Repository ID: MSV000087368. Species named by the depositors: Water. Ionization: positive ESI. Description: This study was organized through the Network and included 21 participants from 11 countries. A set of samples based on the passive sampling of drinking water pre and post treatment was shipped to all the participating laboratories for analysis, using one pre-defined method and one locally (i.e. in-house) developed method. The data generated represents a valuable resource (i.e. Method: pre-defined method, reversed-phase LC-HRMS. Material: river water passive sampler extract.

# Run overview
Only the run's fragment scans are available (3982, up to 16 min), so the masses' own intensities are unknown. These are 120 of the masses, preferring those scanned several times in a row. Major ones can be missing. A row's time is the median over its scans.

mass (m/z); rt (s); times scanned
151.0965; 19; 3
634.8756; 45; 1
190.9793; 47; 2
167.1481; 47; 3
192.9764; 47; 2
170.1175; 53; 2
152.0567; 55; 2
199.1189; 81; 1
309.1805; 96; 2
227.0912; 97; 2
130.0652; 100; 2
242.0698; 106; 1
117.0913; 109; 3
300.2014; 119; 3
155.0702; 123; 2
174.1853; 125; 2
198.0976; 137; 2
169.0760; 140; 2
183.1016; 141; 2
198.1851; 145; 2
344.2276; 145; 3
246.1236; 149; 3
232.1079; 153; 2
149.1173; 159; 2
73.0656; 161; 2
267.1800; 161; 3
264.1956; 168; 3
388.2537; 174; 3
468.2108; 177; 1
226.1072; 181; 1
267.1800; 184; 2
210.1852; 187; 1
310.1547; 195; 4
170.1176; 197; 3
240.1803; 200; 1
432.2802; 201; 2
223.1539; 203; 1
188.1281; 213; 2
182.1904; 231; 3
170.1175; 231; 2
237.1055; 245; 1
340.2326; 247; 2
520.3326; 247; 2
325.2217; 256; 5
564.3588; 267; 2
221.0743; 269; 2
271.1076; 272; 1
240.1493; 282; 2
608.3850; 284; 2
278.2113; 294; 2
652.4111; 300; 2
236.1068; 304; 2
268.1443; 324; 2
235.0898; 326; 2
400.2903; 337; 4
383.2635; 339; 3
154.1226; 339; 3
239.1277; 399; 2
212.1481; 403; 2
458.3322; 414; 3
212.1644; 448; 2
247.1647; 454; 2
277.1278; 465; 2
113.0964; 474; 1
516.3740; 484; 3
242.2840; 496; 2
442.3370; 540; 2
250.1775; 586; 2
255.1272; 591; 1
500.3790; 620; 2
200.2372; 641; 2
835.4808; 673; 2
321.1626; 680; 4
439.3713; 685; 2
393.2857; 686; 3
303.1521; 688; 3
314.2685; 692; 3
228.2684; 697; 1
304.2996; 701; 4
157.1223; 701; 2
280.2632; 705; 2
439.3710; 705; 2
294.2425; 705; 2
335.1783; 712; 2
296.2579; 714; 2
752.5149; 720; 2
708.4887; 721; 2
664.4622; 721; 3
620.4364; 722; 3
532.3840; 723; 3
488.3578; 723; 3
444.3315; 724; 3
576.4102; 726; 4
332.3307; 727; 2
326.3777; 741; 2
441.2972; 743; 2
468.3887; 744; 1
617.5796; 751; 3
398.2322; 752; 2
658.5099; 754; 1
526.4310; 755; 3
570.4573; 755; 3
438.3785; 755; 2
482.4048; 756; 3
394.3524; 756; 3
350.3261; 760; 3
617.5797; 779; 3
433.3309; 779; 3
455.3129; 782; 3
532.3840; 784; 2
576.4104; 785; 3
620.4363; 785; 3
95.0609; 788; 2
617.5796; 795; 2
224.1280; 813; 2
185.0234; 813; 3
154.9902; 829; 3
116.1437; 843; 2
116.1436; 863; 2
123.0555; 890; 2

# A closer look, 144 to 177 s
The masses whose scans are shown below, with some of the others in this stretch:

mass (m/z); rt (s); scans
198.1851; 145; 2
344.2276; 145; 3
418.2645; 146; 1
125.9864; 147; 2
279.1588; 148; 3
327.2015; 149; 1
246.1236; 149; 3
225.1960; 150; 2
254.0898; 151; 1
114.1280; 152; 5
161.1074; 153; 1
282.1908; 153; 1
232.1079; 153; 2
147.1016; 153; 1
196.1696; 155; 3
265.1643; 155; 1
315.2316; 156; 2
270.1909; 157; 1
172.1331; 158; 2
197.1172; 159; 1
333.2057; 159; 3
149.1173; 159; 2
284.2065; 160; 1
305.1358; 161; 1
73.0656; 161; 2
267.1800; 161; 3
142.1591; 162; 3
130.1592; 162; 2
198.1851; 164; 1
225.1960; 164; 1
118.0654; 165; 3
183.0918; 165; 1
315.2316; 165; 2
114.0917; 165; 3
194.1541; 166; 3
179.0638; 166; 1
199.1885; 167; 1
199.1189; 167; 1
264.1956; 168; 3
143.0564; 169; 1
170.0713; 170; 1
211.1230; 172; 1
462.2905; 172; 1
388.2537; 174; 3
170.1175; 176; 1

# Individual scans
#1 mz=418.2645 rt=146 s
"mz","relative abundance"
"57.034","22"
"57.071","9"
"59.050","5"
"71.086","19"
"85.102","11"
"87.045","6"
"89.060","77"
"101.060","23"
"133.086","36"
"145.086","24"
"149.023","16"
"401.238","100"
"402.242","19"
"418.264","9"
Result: Ion C17H40NO10+, likely [M+NH4]+ of C17H36O10; structure open. (p = 0.95). Likely class: Glycerolipids.
Assigned peaks:
  57.034 C3H5O+
  57.071 C4H9+
  59.050 C3H7O+
  71.086 C5H11+
  85.102 C6H13+
  87.045 C4H7O2+
  89.060 C4H9O2+
  101.060 C5H9O2+
  133.086 C6H13O3+
  145.086 C7H13O3+
  149.023 C8H5O3+
  418.264 precursor
Chance of each structure for C17H36O10 [M+NH4]+:
  0.08 OCCOCCOCCOCCOCCOCC(O)COCCOCCO (in silico)
  0.07 OCCOCCOCCOCCOCC(O)COCCOCCOCCO (in silico)
  0.85 other

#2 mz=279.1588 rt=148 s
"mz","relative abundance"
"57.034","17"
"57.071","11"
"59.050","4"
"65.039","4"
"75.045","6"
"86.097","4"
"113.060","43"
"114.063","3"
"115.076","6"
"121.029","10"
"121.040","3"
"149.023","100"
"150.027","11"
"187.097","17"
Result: Likely Dibutyl phthalate, CCCCOC(=O)c1ccccc1C(=O)OCCCC or a close isomer (C16H22O4, [M+H]+). (p = 0.88). Likely class: Benzene and substituted derivatives.
Assigned peaks:
  57.034 C3H5O+
  57.071 C4H9+
  65.039 C5H5+
  75.045 C3H7O2+
  113.060 C6H9O2+
  115.076 C6H11O2+
  121.029 C7H5O2+
  149.023 C8H5O3+
  187.097 C9H15O4+ (loss of C7H8)
Chance of each structure for C16H22O4 [M+H]+:
  0.48 Dibutyl phthalate, CCCCOC(=O)c1ccccc1C(=O)OCCCC
  0.11 Diisobutyl phthalate, CC(C)COC(=O)c1ccccc1C(=O)OCC(C)C
  0.41 other

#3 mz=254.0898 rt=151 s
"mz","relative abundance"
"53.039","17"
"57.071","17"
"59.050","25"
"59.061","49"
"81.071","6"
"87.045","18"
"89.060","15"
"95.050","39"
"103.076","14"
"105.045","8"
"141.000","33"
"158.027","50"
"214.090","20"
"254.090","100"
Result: Composition C12H13N3NaO2+; not identified further. (p = 0.98). Likely class: Azoles. Another ion of the same compound would help confirm this.
Assigned peaks:
  53.039 C4H5+
  57.071 C4H9+
  59.050 C3H7O+
  59.061 C2H7N2+
  81.071 C6H9+
  87.045 C4H7O2+
  95.050 C6H7O+
  105.045 C6H5N2+
  254.090 precursor

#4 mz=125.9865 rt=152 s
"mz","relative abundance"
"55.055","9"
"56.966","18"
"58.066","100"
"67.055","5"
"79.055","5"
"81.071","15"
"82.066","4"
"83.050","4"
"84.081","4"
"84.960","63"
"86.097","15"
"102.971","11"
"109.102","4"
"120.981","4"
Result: No confident formula. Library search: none.

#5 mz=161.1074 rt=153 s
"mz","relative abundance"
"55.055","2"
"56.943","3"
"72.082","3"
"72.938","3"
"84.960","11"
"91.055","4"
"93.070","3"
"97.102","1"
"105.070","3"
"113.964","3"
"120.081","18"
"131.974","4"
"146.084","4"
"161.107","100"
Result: Low-mass fragments fit 120.081 C8H10N+, 105.070 C8H9+, 97.102 C7H13+, 93.070 C7H9+, 91.055 C7H7+. Possible markers: 120.081 (phenylalanine immonium), 91.055 (benzyl or tropylium). No confident formula. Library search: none.

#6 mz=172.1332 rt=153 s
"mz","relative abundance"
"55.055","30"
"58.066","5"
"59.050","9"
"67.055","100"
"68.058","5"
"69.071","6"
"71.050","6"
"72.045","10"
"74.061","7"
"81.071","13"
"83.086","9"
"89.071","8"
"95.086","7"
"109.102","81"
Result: Composition C9H18NO2+; not identified further. (p = 1.00).
Assigned peaks:
  55.055 C4H7+
  59.050 C3H7O+
  67.055 C5H7+
  69.071 C5H9+
  71.050 C4H7O+
  81.071 C6H9+ (loss of C3H9NO2)
  83.086 C6H11+ (loss of C3H7NO2)
  95.086 C7H11+ (loss of C2H7NO2)
  109.102 C8H13+ (loss of CH5NO2)

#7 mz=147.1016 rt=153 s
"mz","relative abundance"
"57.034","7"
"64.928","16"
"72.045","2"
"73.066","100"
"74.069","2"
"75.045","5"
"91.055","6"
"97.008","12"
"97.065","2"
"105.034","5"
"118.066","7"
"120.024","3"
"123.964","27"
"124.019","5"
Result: Ion C7H15O3+, likely [M+H]+ of C7H14O3; structure open. (p = 0.87).
Assigned peaks:
  57.034 C3H5O+ (loss of C4H10O2)
  73.066 C4H9O+ (loss of C3H6O2)
  75.045 C3H7O2+ (loss of C4H8O)

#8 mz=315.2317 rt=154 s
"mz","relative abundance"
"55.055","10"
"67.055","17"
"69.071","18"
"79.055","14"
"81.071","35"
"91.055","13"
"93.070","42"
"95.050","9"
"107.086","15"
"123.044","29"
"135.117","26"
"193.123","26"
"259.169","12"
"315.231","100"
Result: Ion C21H31O2+, likely [M+H]+ of C21H30O2; structure open. (p = 0.97).
Assigned peaks:
  55.055 C4H7+
  67.055 C5H7+
  69.071 C5H9+
  79.055 C6H7+
  81.071 C6H9+
  91.055 C7H7+
  93.070 C7H9+
  95.050 C6H7O+
  107.086 C8H11+
  123.044 C7H7O2+
  135.117 C10H15+
  193.123 C12H17O2+
  315.231 precursor
Chance of each structure for C21H30O2 [M+H]+:
  0.16 delta9-Tetrahydrocannabinol, CCCCCc1cc(O)c2c(c1)OC(C)(C)C1CCC(C)=CC21
  0.14 Cannabidiol, C=C(C)C1CCC(C)=CC1c1c(O)cc(CCCCC)cc1O
  0.04 C=C(C)C1CC(C)C=CC1c1c(O)cc(CCCCC)cc1O
  0.04 C=C(C)C1CCC=C(C)C1c1c(O)cc(CCCCC)cc1O
  0.62 other

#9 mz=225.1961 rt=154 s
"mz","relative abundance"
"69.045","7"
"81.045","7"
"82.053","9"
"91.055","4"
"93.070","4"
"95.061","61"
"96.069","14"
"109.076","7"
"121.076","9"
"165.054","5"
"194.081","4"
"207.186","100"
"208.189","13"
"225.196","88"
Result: Ion C13H25N2O+, likely [M+H]+ of C13H24N2O; structure open. (p = 0.99).
Assigned peaks:
  69.045 C3H5N2+
  81.045 C4H5N2+
  91.055 C7H7+
  93.070 C7H9+
  95.061 C5H7N2+
  109.076 C6H9N2+
  121.076 C7H9N2+
  207.186 C13H23N2+ (loss of H2O)
  225.196 precursor
Chance of each structure for C13H24N2O [M+H]+:
  0.31 1-(1H-imidazol-2-yl)decan-1-ol, CCCCCCCCCC(O)c1ncc[nH]1
  0.69 other

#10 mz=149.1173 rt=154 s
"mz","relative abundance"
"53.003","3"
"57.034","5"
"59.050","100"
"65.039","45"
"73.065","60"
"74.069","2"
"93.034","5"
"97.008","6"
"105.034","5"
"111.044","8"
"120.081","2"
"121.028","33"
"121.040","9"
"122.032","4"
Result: Ion C7H17O3+, likely [M+H]+ of C7H16O3; structure open. (p = 0.89). Likely class: Organooxygen compounds.
Assigned peaks:
  57.034 C3H5O+
  59.050 C3H7O+ (loss of C4H10O2)
  65.039 C5H5+
  73.065 C4H9O+ (loss of C3H8O2)
Chance of each structure for C7H16O3 [M+H]+:
  0.19 1-(1-methoxypropan-2-yloxy)propan-2-ol, COCC(C)OCC(C)O
  0.03 2-(2-methoxypropoxy)propan-1-ol, COC(C)COC(C)CO
  0.78 other

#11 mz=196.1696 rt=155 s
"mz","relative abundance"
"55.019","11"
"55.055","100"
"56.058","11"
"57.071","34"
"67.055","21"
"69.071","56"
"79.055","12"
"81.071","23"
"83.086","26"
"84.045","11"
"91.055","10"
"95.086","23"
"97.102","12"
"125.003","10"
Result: Composition C12H22NO+; not identified further. (p = 1.00).
Assigned peaks:
  55.019 C3H3O+
  55.055 C4H7+
  57.071 C4H9+
  67.055 C5H7+
  69.071 C5H9+
  79.055 C6H7+
  81.071 C6H9+
  83.086 C6H11+
  84.045 C4H6NO+
  91.055 C7H7+
  95.086 C7H11+
  97.102 C7H13+ (loss of C5H9NO)

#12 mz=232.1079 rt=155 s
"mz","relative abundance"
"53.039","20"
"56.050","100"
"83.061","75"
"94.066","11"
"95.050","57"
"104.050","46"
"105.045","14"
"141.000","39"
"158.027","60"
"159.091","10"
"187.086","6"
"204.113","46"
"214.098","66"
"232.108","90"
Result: [M+H]+ of C12H13N3O2: 4-Formylaminoantipyrine, Cc1c(NC=O)c(=O)n(-c2ccccc2)n1C. (p = 1.00). Likely class: Azoles.
Assigned peaks:
  53.039 C4H5+
  56.050 C3H6N+
  83.061 C4H7N2+
  94.066 C6H8N+
  95.050 C6H7O+
  104.050 C7H6N+
  105.045 C6H5N2+
  159.091 C10H11N2+ (loss of C2H3NO2)
  187.086 C11H11N2O+ (loss of CH3NO)
  204.113 C11H14N3O+ (loss of CO)
  214.098 C12H12N3O+ (loss of H2O)
  232.108 precursor
Chance of each structure for C12H13N3O2 [M+H]+:
  1.00 4-Formylaminoantipyrine, Cc1c(NC=O)c(=O)n(-c2ccccc2)n1C
  0.00 other

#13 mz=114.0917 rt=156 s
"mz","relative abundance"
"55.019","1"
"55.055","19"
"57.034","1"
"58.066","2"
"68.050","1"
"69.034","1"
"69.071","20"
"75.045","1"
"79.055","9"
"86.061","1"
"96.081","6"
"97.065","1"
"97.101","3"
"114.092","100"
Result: Tentatively Caprolactam, OC1=NCCCCC1 (C6H11NO, [M+H]+). (p = 0.54).
Assigned peaks:
  55.019 C3H3O+ (loss of C3H9N)
  55.055 C4H7+ (loss of C2H5NO)
  57.034 C3H5O+ (loss of C3H7N)
  58.066 C3H8N+ (loss of C3H4O)
  69.071 C5H9+ (loss of CH3NO)
  79.055 C6H7+ (loss of H2O + NH3)
  86.061 C4H8NO+ (loss of C2H4)
  96.081 C6H10N+ (loss of H2O)
  97.065 C6H9O+ (loss of NH3)
  114.092 precursor
Chance of each structure for C6H11NO [M+H]+:
  0.54 Caprolactam, OC1=NCCCCC1
  0.07 Cyclohexanone oxime, ON=C1CCCCC1
  0.39 other

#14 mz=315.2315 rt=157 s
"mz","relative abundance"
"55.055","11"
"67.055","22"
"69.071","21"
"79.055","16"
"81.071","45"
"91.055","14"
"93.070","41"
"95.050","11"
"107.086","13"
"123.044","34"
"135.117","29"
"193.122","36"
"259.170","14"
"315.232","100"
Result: Ion C21H31O2+, likely [M+H]+ of C21H30O2; structure open. (p = 0.97).
Assigned peaks:
  55.055 C4H7+
  67.055 C5H7+
  69.071 C5H9+
  79.055 C6H7+
  81.071 C6H9+
  91.055 C7H7+
  93.070 C7H9+
  95.050 C6H7O+
  107.086 C8H11+
  123.044 C7H7O2+
  135.117 C10H15+
  193.122 C12H17O2+
  259.170 C17H23O2+ (loss of C4H8)
  315.232 precursor
Chance of each structure for C21H30O2 [M+H]+:
  0.16 delta9-Tetrahydrocannabinol, CCCCCc1cc(O)c2c(c1)OC(C)(C)C1CCC(C)=CC21
  0.14 Cannabidiol, C=C(C)C1CCC(C)=CC1c1c(O)cc(CCCCC)cc1O
  0.04 C=C(C)C1CC(C)C=CC1c1c(O)cc(CCCCC)cc1O
  0.04 C=C(C)C1CCC=C(C)C1c1c(O)cc(CCCCC)cc1O
  0.62 other

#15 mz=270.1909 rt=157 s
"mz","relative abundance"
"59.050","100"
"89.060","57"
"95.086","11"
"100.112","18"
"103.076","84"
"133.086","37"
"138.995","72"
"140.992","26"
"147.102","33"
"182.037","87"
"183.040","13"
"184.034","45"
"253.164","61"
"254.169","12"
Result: Likely 2,5,8,11,14-Pentaoxahexadecan-16-ol, COCCOCCOCCOCCOCCO (C11H24O6, [M+NH4]+). (p = 0.80).
Assigned peaks:
  59.050 C3H7O+
  89.060 C4H9O2+
  95.086 C7H11+
  103.076 C5H11O2+ (*CCOCCOC)
  133.086 C6H13O3+
  147.102 C7H15O3+ (*CCOCCOCCOC)
Chance of each structure for C11H24O6 [M+NH4]+:
  0.80 2,5,8,11,14-Pentaoxahexadecan-16-ol, COCCOCCOCCOCCOCCO
  0.20 other

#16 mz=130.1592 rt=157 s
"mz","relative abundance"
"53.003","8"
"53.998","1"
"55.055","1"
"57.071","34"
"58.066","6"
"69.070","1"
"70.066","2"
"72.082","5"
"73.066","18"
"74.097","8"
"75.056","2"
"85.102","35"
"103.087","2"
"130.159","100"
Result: Composition C8H20N+; not identified further. (p = 0.97). Likely class: Organonitrogen compounds.
Assigned peaks:
  57.071 C4H9+ (loss of C4H11N)
  58.066 C3H8N+ (loss of C5H12)
  69.070 C5H9+
  72.082 C4H10N+ (loss of C4H10)
  74.097 C4H12N+ (loss of C4H8)
  85.102 C6H13+ (loss of C2H7N)
  130.159 precursor

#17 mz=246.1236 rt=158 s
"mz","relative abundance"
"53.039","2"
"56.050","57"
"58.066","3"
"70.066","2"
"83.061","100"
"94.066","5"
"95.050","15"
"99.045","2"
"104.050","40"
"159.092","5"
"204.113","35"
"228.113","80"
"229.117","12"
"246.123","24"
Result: Level 2: 4-Acetamidoantipyrine | C13H15N3O2 | [M+H]+ | CC(=O)Nc1c(C)n(C)n(-c2ccccc2)c1=O. (Organoheterocyclic compounds / Azoles).
Assigned peaks:
  56.050 C3H6N+
  58.066 C3H8N+
  83.061 C4H7N2+
  94.066 C6H8N+
  95.050 C6H7O+
  104.050 C7H6N+
  159.092 C10H11N2+ (loss of C3H5NO2)
  204.113 C11H14N3O+ (loss of C2H2O)
  228.113 C13H14N3O+ (loss of H2O)
  246.123 precursor

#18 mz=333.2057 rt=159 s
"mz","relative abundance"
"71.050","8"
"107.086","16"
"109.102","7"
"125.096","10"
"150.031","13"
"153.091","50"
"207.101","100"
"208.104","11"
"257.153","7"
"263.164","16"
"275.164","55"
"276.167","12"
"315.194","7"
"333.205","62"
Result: Ion C20H29O4+, likely [M+H]+ of C20H28O4; structure open. (p = 0.97). Likely class: Benzopyrans.
Assigned peaks:
  71.050 C4H7O+
  107.086 C8H11+
  109.102 C8H13+
  125.096 C8H13O+
  150.031 C8H6O3+•
  153.091 C9H13O2+
  207.101 C12H15O3+
  257.153 C17H21O2+ (loss of C3H8O2)
  263.164 C16H23O3+ (loss of C4H6O)
  275.164 C17H23O3+ (loss of C3H6O)
  333.205 precursor
Chance of each structure for C20H28O4 [M+H]+:
  0.53 Cannabichromanon, CCCCCc1cc(O)c2c(c1)OC(C)(C)C(CCC(C)=O)C2=O
  0.47 other

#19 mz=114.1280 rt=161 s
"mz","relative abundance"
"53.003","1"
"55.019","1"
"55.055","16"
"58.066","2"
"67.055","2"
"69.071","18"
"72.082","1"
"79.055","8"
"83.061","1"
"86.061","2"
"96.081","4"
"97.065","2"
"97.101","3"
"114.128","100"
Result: Composition C7H16N+; not identified further. (p = 1.00).
Assigned peaks:
  55.055 C4H7+ (loss of C3H9N)
  58.066 C3H8N+ (loss of C4H8)
  69.071 C5H9+ (loss of C2H7N)
  72.082 C4H10N+ (loss of C3H6)
  97.101 C7H13+ (loss of NH3)
  114.128 precursor

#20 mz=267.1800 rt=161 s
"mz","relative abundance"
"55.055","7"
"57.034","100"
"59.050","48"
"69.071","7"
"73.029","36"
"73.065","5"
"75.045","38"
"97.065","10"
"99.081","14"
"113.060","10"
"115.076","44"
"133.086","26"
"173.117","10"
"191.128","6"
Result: Ion C12H27O6+, likely [M+H]+ of C12H26O6; structure open. (p = 1.00).
Assigned peaks:
  55.055 C4H7+
  57.034 C3H5O+
  59.050 C3H7O+
  69.071 C5H9+
  73.029 C3H5O2+
  73.065 C4H9O+
  75.045 C3H7O2+
  97.065 C6H9O+
  99.081 C6H11O+
  113.060 C6H9O2+
  115.076 C6H11O2+
  133.086 C6H13O3+
  173.117 C9H17O3+
  191.128 C9H19O4+ (loss of C3H8O2)
Chance of each structure for C12H26O6 [M+H]+:
  0.09 1-[2,3-bis(2-hydroxypropoxy)propoxy]propan-2-ol, CC(O)COCC(COCC(C)O)OCC(C)O
  0.06 3-[2,3-bis(3-hydroxypropoxy)propoxy]propan-1-ol, OCCCOCC(COCCCO)OCCCO
  0.85 other

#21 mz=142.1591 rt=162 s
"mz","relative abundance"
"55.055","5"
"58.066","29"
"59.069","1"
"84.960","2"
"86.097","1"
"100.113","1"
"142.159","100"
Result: Composition C9H20N+; not identified further. (p = 0.99).
Assigned peaks:
  55.055 C4H7+ (loss of C5H13N)
  58.066 C3H8N+ (loss of C6H12)
  142.159 precursor

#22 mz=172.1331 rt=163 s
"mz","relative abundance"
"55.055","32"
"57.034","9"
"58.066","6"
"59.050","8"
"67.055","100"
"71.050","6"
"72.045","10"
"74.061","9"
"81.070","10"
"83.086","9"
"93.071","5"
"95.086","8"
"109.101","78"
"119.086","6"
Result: Composition C9H18NO2+; not identified further. (p = 1.00).
Assigned peaks:
  55.055 C4H7+
  57.034 C3H5O+
  59.050 C3H7O+
  67.055 C5H7+
  71.050 C4H7O+
  81.070 C6H9+ (loss of C3H9NO2)
  83.086 C6H11+ (loss of C3H7NO2)
  93.071 C7H9+
  95.086 C7H11+ (loss of C2H7NO2)
  109.101 C8H13+ (loss of CH5NO2)
  119.086 C9H11+ (loss of 2 H2O + NH3)

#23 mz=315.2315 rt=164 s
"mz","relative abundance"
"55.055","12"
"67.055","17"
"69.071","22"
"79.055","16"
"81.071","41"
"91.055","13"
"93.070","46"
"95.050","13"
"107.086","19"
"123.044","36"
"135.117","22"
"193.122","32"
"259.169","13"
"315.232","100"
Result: Ion C21H31O2+, likely [M+H]+ of C21H30O2; structure open. (p = 0.97).
Assigned peaks:
  55.055 C4H7+
  67.055 C5H7+
  69.071 C5H9+
  79.055 C6H7+
  81.071 C6H9+
  91.055 C7H7+
  93.070 C7H9+
  95.050 C6H7O+
  107.086 C8H11+
  123.044 C7H7O2+
  135.117 C10H15+
  193.122 C12H17O2+
  259.169 C17H23O2+ (loss of C4H8)
  315.232 precursor
Chance of each structure for C21H30O2 [M+H]+:
  0.16 delta9-Tetrahydrocannabinol, CCCCCc1cc(O)c2c(c1)OC(C)(C)C1CCC(C)=CC21
  0.14 Cannabidiol, C=C(C)C1CCC(C)=CC1c1c(O)cc(CCCCC)cc1O
  0.04 C=C(C)C1CC(C)C=CC1c1c(O)cc(CCCCC)cc1O
  0.04 C=C(C)C1CCC=C(C)C1c1c(O)cc(CCCCC)cc1O
  0.62 other

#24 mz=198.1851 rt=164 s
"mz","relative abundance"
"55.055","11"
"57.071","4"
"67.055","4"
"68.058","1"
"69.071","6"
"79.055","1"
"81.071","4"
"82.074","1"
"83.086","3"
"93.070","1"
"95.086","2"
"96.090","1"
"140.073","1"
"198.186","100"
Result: Composition C12H24NO+; not identified further. (p = 1.00).
Assigned peaks:
  55.055 C4H7+
  57.071 C4H9+
  67.055 C5H7+
  69.071 C5H9+
  79.055 C6H7+
  81.071 C6H9+
  83.086 C6H11+
  93.070 C7H9+
  95.086 C7H11+
  198.186 precursor

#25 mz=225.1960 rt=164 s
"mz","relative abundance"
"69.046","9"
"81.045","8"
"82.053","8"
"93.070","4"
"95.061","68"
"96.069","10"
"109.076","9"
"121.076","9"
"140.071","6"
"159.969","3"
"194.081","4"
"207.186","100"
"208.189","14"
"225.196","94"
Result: Ion C13H25N2O+, likely [M+H]+ of C13H24N2O; structure open. (p = 0.98).
Assigned peaks:
  69.046 C3H5N2+
  81.045 C4H5N2+
  93.070 C7H9+
  95.061 C5H7N2+
  109.076 C6H9N2+
  121.076 C7H9N2+
  207.186 C13H23N2+ (loss of H2O)
  225.196 precursor
Chance of each structure for C13H24N2O [M+H]+:
  0.31 1-(1H-imidazol-2-yl)decan-1-ol, CCCCCCCCCC(O)c1ncc[nH]1
  0.69 other

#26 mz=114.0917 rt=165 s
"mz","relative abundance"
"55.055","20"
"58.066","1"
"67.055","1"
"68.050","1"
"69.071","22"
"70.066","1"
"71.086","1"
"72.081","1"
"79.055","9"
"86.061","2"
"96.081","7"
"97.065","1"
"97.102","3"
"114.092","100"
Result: Tentatively Caprolactam, OC1=NCCCCC1 (C6H11NO, [M+H]+). (p = 0.54).
Assigned peaks:
  55.055 C4H7+ (loss of C2H5NO)
  58.066 C3H8N+ (loss of C3H4O)
  67.055 C5H7+ (loss of CH5NO)
  68.050 C4H6N+ (loss of C2H6O)
  69.071 C5H9+ (loss of CH3NO)
  70.066 C4H8N+ (loss of C2H4O)
  71.086 C5H11+ (loss of HNCO)
  72.081 C4H10N+ (loss of C2H2O)
  79.055 C6H7+ (loss of H2O + NH3)
  86.061 C4H8NO+ (loss of C2H4)
  96.081 C6H10N+ (loss of H2O)
  97.065 C6H9O+ (loss of NH3)
  114.092 precursor
Chance of each structure for C6H11NO [M+H]+:
  0.54 Caprolactam, OC1=NCCCCC1
  0.07 Cyclohexanone oxime, ON=C1CCCCC1
  0.39 other

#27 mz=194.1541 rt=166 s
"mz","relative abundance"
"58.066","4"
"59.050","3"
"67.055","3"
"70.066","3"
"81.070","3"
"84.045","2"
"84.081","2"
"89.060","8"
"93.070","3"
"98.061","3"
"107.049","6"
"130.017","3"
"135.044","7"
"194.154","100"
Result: Ion formula probably C12H20NO+. This spectrum alone may not be enough to confirm it. (p = 0.83).
Assigned peaks:
  58.066 C3H8N+
  59.050 C3H7O+
  67.055 C5H7+
  70.066 C4H8N+
  81.070 C6H9+
  84.045 C4H6NO+
  84.081 C5H10N+
  93.070 C7H9+
  98.061 C5H8NO+ (loss of C7H12)
  107.049 C7H7O+ (loss of C5H13N)
  194.154 precursor
Chance of each structure for C12H19NO [M+H]+:
  0.12 1-azatricyclo[7.3.1.05,13]tridecan-2-one, O=C1CCC2CCCC3CCCN1C32
  0.88 other

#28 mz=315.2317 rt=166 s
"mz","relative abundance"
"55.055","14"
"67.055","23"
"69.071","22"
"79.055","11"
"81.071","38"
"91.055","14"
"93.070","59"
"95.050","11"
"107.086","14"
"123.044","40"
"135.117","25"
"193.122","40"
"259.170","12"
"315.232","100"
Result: Ion C21H31O2+, likely [M+H]+ of C21H30O2; structure open. (p = 0.97).
Assigned peaks:
  55.055 C4H7+
  67.055 C5H7+
  69.071 C5H9+
  79.055 C6H7+
  81.071 C6H9+
  91.055 C7H7+
  93.070 C7H9+
  95.050 C6H7O+
  107.086 C8H11+
  123.044 C7H7O2+
  135.117 C10H15+
  193.122 C12H17O2+
  259.170 C17H23O2+ (loss of C4H8)
  315.232 precursor
Chance of each structure for C21H30O2 [M+H]+:
  0.16 delta9-Tetrahydrocannabinol, CCCCCc1cc(O)c2c(c1)OC(C)(C)C1CCC(C)=CC21
  0.14 Cannabidiol, C=C(C)C1CCC(C)=CC1c1c(O)cc(CCCCC)cc1O
  0.04 C=C(C)C1CC(C)C=CC1c1c(O)cc(CCCCC)cc1O
  0.04 C=C(C)C1CCC=C(C)C1c1c(O)cc(CCCCC)cc1O
  0.62 other

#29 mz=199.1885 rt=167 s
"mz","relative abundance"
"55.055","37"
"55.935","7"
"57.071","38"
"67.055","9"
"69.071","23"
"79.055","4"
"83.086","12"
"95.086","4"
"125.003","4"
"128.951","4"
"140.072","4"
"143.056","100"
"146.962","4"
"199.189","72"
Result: Composition C12H24NO+; not identified further. What was isolated is the M+1 isotope of that ion. (p = 0.96)

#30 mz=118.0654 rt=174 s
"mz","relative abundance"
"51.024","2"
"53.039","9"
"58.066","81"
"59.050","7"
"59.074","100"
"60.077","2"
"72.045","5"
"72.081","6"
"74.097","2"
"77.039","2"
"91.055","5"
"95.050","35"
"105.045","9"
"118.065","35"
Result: Composition C8H8N+; not identified further.

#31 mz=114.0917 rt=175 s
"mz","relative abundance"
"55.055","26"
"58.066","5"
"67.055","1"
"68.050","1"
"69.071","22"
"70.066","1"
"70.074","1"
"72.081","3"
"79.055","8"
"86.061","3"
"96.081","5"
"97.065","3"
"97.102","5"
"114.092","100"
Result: Tentatively Caprolactam, OC1=NCCCCC1 (C6H11NO, [M+H]+). (p = 0.53).
Assigned peaks:
  55.055 C4H7+ (loss of C2H5NO)
  58.066 C3H8N+ (loss of C3H4O)
  67.055 C5H7+ (loss of CH5NO)
  69.071 C5H9+ (loss of CH3NO)
  70.066 C4H8N+ (loss of C2H4O)
  72.081 C4H10N+ (loss of C2H2O)
  79.055 C6H7+ (loss of H2O + NH3)
  86.061 C4H8NO+ (loss of C2H4)
  96.081 C6H10N+ (loss of H2O)
  97.065 C6H9O+ (loss of NH3)
  114.092 precursor
Chance of each structure for C6H11NO [M+H]+:
  0.53 Caprolactam, OC1=NCCCCC1
  0.07 Cyclohexanone oxime, ON=C1CCCCC1
  0.40 other

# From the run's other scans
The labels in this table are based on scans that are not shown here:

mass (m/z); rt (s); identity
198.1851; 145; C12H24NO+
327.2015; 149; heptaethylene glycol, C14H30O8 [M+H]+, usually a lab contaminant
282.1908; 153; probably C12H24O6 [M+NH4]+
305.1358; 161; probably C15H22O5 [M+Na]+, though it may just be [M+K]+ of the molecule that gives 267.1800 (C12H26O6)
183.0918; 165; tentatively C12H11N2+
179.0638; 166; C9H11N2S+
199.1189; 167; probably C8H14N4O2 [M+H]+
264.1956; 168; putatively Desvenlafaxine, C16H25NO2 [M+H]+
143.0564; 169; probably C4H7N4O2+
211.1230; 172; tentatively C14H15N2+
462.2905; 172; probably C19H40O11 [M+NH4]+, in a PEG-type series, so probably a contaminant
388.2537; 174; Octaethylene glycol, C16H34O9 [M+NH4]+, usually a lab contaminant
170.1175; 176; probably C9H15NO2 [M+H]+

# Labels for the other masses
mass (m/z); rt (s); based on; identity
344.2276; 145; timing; probably [M+NH4]+ of the molecule that gives 327.2015 (heptaethylene glycol), usually a lab contaminant
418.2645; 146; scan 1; probably C17H36O10 [M+NH4]+, in a PEG-type series, so probably a contaminant
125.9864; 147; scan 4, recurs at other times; unlabelled (perhaps background, or a peak's tail)
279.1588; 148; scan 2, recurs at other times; likely Dibutyl phthalate or an isomer, C16H22O4 [M+H]+, usually a lab contaminant (perhaps background, or a peak's tail)
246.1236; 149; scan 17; putatively 4-Acetamidoantipyrine, C13H15N3O2 [M+H]+
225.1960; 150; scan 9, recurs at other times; probably C13H24N2O [M+H]+ (perhaps background, or a peak's tail)
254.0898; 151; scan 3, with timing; probably [M+Na]+ of the molecule that gives 232.1079 (4-Formylaminoantipyrine)
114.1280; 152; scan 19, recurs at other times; C7H16N+ (perhaps background, or a peak's tail)
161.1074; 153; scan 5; unlabelled
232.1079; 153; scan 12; 4-Formylaminoantipyrine, C12H13N3O2 [M+H]+
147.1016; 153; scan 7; probably C7H14O3 [M+H]+
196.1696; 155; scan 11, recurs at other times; C12H22NO+ (perhaps background, or a peak's tail)
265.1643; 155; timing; probably [M+H]+ of the molecule that gives 282.1908 (C12H24O6)
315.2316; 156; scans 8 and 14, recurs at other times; probably C21H30O2 [M+H]+ (perhaps background, or a peak's tail)
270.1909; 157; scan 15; likely 2,5,8,11,14-Pentaoxahexadecan-16-ol, C11H24O6 [M+NH4]+, usually a lab contaminant
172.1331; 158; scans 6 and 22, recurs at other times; C9H18NO2+ (perhaps background, or a peak's tail)
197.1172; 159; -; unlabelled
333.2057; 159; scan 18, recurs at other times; probably C20H28O4 [M+H]+ (perhaps background, or a peak's tail)
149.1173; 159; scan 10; probably C7H16O3 [M+H]+
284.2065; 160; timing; probably [M+NH4]+ of the molecule that gives 267.1800 (C12H26O6)
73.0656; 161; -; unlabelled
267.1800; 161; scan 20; probably C12H26O6 [M+H]+
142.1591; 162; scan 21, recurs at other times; C9H20N+ (perhaps background, or a peak's tail)
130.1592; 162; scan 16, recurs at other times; C8H20N+ (perhaps background, or a peak's tail)
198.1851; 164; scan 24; C12H24NO+
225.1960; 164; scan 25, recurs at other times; probably C13H24N2O [M+H]+ (perhaps background, or a peak's tail)
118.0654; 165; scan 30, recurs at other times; probably C8H8N+ (perhaps background, or a peak's tail)
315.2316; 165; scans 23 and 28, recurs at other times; probably C21H30O2 [M+H]+ (perhaps background, or a peak's tail)
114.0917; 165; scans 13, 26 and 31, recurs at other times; tentatively Caprolactam, C6H11NO [M+H]+, usually a lab contaminant (perhaps background, or a peak's tail)
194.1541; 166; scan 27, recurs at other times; tentatively C12H20NO+ (perhaps background, or a peak's tail)
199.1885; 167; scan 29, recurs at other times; perhaps an isotope peak of C12H24NO+ (perhaps background, or a peak's tail)
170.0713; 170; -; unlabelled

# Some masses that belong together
- At 149 s, 2 masses probably come from one molecule, heptaethylene glycol (C14H30O8), usually a lab contaminant: 327.2015 [M+H]+ and 344.2276 [M+NH4]+.
- At 153 s, 2 masses probably come from one molecule, C12H24O6: 282.1908 [M+NH4]+ and 265.1643 [M+H]+.
- At 153 s, 2 masses probably come from one molecule, 4-Formylaminoantipyrine (C12H13N3O2): 232.1079 [M+H]+ and 254.0898 [M+Na]+.
- At 161 s, 2 masses probably come from one molecule, C12H26O6: 267.1800 [M+H]+ and 284.2065 [M+NH4]+.